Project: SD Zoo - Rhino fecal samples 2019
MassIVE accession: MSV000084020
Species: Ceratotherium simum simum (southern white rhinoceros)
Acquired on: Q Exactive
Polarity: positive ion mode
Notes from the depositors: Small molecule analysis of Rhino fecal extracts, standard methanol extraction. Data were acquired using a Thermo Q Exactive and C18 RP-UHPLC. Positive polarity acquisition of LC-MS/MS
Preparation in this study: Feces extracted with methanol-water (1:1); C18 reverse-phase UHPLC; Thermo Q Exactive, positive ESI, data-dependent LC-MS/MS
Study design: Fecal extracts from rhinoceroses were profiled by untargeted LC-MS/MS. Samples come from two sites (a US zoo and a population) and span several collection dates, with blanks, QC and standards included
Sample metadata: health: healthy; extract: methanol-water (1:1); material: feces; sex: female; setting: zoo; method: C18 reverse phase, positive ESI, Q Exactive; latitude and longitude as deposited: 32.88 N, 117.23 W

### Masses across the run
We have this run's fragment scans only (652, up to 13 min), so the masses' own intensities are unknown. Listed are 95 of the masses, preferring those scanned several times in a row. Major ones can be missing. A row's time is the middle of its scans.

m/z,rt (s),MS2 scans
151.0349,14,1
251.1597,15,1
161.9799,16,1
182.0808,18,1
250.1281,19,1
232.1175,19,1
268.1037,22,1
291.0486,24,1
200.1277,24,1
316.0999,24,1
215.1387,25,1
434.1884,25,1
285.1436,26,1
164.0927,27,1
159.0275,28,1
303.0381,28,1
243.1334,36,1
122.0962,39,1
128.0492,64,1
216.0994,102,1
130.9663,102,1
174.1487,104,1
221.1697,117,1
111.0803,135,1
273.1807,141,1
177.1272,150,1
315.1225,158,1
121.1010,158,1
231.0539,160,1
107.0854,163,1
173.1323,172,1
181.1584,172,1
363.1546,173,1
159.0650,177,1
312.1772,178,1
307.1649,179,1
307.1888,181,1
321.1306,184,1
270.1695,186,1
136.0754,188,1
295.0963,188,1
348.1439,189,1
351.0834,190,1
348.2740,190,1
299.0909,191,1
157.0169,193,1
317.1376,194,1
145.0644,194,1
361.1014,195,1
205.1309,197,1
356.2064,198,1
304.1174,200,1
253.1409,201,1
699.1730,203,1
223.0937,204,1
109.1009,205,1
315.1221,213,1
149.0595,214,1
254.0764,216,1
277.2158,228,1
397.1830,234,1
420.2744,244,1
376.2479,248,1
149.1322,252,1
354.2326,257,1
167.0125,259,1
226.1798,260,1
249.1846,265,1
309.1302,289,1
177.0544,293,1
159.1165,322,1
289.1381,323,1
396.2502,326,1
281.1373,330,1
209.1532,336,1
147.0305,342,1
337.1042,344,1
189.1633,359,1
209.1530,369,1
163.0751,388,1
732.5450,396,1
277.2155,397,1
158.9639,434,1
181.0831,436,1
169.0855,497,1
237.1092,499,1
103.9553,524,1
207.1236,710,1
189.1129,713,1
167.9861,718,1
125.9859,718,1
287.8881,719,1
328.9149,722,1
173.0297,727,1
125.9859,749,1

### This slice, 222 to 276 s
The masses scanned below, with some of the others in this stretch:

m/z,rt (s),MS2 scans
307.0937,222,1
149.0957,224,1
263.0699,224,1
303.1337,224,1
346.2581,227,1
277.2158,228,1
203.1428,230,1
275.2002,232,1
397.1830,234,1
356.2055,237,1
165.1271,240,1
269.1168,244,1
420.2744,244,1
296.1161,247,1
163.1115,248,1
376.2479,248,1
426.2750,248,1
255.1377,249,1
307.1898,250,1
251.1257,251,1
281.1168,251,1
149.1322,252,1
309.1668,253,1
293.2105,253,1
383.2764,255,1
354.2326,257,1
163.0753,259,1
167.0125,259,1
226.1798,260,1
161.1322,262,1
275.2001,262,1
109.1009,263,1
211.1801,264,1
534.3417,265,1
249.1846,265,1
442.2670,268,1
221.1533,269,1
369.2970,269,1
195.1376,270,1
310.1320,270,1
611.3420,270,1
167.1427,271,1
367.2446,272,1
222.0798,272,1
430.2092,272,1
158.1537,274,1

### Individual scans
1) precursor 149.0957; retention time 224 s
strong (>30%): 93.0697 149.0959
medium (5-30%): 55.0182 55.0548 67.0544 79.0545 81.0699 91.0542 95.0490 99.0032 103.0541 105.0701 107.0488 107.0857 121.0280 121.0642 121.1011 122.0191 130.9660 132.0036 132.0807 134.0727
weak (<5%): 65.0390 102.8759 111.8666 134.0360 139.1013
Ion formula C10H13O+; adduct and structure open. (p = 1.00)

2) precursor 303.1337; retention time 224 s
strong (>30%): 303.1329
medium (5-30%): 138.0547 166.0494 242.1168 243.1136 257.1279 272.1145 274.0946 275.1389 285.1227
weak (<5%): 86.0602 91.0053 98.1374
Fragment formulas: 285.1227 C16H17N2O3+, 166.0494 C8H8NO3+, 138.0547 C7H8NO2+. Ion C16H19N2O4+, likely [M+H]+ of C16H18N2O4; structure open. (p = 0.84)

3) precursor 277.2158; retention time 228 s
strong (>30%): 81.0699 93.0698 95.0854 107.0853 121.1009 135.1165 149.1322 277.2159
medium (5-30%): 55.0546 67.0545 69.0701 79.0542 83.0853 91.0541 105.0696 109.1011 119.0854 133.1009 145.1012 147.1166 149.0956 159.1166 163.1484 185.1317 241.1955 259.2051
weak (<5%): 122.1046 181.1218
Ion formula C18H29O2+; adduct and structure open. (p = 1.00)

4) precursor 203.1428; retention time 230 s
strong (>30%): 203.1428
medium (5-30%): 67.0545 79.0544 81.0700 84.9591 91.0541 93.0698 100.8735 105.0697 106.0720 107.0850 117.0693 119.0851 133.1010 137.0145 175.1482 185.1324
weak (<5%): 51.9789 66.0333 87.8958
Assigned ions: 185.1324 C14H17+, 119.0851 C9H11+. Ion formula C14H19O+; adduct and structure open. (p = 1.00)

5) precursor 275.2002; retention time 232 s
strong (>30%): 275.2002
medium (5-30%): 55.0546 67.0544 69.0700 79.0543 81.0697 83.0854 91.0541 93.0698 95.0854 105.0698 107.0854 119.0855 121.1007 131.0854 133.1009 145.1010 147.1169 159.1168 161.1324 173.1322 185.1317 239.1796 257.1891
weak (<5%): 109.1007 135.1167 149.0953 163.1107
Peaks explained: 147.1169 C11H15+, 145.1010 C11H13+, 133.1009 C10H13+, 119.0855 C9H11+, 105.0698 C8H9+, 81.0697 C6H9+. Ion formula C18H27O2+; adduct and structure open. (p = 1.00) Likely class: Fatty Acyls.

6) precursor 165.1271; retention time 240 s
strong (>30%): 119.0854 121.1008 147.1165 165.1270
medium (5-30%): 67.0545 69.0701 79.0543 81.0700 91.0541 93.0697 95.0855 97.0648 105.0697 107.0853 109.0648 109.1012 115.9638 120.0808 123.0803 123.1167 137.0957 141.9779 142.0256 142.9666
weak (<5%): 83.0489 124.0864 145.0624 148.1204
Ion formula C11H17O+; adduct and structure open. (p = 1.00)

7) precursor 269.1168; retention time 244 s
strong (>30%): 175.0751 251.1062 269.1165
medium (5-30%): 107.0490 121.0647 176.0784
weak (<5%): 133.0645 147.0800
Assigned ions: 251.1062 C17H15O2+, 175.0751 C11H11O2+, 147.0800 C10H11O+, 121.0647 C8H9O+, 107.0490 C7H7O+. Ion formula C17H17O3+; adduct and structure open. (p = 1.00)

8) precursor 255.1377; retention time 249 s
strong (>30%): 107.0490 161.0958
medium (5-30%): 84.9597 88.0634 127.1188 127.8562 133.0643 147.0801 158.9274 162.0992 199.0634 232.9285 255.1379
Ion formula C17H19O2+; adduct and structure open. (p = 1.00).
Possible structures for C17H18O2 [M+H]+ (probability):
- 14% 4-[1-(4-hydroxyphenyl)cyclopentyl]phenol, Oc1ccc(C2(c3ccc(O)cc3)CCCC2)cc1
- 86% something else

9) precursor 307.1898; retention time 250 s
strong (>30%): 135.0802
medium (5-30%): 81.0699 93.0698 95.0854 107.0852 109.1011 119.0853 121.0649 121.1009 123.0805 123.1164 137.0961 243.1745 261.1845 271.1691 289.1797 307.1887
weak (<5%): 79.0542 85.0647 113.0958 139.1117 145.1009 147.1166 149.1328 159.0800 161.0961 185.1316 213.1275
Assigned ions: 289.1797 C18H25O3+, 137.0961 C9H13O+, 135.0802 C9H11O+. Ion formula C18H27O4+; adduct and structure open. (p = 0.99)

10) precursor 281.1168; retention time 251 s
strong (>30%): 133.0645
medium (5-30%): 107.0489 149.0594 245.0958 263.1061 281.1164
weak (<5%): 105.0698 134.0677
Ion formula C18H17O3+; adduct and structure open. (p = 0.98)

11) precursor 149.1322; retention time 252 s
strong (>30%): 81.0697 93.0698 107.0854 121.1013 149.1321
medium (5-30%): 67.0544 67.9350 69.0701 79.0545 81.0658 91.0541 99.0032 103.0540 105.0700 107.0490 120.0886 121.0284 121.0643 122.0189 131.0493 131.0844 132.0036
Fragments: 121.1013 C9H13+, 107.0854 C8H11+, 93.0698 C7H9+. Ion formula C11H17+; adduct and structure open. (p = 1.00)

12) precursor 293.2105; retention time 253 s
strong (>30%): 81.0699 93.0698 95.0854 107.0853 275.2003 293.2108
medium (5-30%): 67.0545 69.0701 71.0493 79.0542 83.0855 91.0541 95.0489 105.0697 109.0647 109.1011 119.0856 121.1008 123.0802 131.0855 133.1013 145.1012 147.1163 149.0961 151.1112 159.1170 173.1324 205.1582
Fragments: 275.2003 C18H27O2+, 107.0853 C8H11+, 95.0854 C7H11+, 81.0699 C6H9+. Ion formula C18H29O3+; adduct and structure open. (p = 1.00)

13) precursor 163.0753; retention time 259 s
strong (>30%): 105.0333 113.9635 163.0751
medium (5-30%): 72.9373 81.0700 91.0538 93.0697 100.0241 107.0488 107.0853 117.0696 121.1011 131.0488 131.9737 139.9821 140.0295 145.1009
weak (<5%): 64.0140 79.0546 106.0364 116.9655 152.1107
Peaks explained: 107.0853 C8H11+, 105.0333 C7H5O+. Ion formula C10H11O2+; adduct and structure open. (p = 0.94).
Possible structures (probability):
- 5% 3-hydroxypropyl benzoate, O=C(OCCCO)c1ccccc1 as [M+H-H2O]+
- 5% Benzoylacetone, CC(=O)CC(=O)c1ccccc1 as [M+H]+
- 4% Allyl benzoate, C=CCOC(=O)c1ccccc1 as [M+H]+
- 86% something else

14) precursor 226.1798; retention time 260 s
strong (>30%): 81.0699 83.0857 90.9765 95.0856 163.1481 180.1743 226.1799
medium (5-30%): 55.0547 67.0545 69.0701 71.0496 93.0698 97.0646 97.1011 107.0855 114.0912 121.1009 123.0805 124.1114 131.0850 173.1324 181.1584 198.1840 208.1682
Ion formula C13H24NO2+; adduct and structure open. (p = 1.00)

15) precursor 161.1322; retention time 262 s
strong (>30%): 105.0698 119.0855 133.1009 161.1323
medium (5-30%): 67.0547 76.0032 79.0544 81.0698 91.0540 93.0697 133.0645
Ion formula C12H17+; adduct and structure open. (p = 1.00)

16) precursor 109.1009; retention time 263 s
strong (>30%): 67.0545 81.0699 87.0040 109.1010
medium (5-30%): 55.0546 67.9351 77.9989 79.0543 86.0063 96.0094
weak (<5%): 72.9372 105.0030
Fragment formulas: 81.0699 C6H9+, 79.0543 C6H7+, 67.0545 C5H7+. Ion formula C8H13+; adduct and structure open. (p = 1.00).
Possible structures for C8H14O [M+H-H2O]+ (probability):
- 5% bicyclo[4.2.0]octan-1-ol, OC12CCCCC1CC2
- 95% something else

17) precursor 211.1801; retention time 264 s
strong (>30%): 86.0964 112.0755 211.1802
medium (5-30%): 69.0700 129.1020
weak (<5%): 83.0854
Ion formula C12H23N2O+; adduct and structure open. (p = 1.00)

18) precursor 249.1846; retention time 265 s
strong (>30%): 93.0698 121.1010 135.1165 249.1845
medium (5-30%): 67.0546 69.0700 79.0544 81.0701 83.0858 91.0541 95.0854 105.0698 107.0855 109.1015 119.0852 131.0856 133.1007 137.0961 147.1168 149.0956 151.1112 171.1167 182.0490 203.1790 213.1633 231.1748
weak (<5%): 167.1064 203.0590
Ion formula C16H25O2+; adduct and structure open. (p = 1.00)

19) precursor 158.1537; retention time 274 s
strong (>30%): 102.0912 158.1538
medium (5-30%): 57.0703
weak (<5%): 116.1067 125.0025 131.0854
Ion C9H20NO+, likely [M+H]+ of C9H19NO; structure open. (p = 0.98)

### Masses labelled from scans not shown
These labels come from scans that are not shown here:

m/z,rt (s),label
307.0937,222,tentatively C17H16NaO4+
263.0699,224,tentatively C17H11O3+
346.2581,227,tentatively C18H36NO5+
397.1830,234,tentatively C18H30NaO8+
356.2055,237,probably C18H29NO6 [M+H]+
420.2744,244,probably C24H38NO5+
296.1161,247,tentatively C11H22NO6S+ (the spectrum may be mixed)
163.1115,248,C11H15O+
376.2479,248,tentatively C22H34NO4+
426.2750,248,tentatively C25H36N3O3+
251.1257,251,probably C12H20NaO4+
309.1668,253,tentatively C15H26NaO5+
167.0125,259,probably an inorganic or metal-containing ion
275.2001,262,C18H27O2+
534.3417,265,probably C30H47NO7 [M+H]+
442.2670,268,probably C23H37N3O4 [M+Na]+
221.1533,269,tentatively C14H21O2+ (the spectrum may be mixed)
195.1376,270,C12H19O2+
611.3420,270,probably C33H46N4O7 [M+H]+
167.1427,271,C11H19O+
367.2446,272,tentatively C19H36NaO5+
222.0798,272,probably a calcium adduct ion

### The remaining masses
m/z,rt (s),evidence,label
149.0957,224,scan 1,C10H13O+
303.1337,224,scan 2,probably C16H18N2O4 [M+H]+
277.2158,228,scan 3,C18H29O2+
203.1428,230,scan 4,C14H19O+
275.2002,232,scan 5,C18H27O2+
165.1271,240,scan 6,C11H17O+
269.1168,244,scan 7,C17H17O3+
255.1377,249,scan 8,C17H19O2+
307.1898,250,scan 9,C18H27O4+
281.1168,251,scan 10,C18H17O3+
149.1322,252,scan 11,C11H17+
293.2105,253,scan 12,C18H29O3+
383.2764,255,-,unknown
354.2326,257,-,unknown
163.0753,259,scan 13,C10H11O2+
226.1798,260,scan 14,C13H24NO2+
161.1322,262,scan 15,C12H17+
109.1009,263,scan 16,C8H13+
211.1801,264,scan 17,C12H23N2O+
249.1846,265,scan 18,C16H25O2+
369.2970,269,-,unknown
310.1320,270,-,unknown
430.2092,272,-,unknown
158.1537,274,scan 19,probably C9H19NO [M+H]+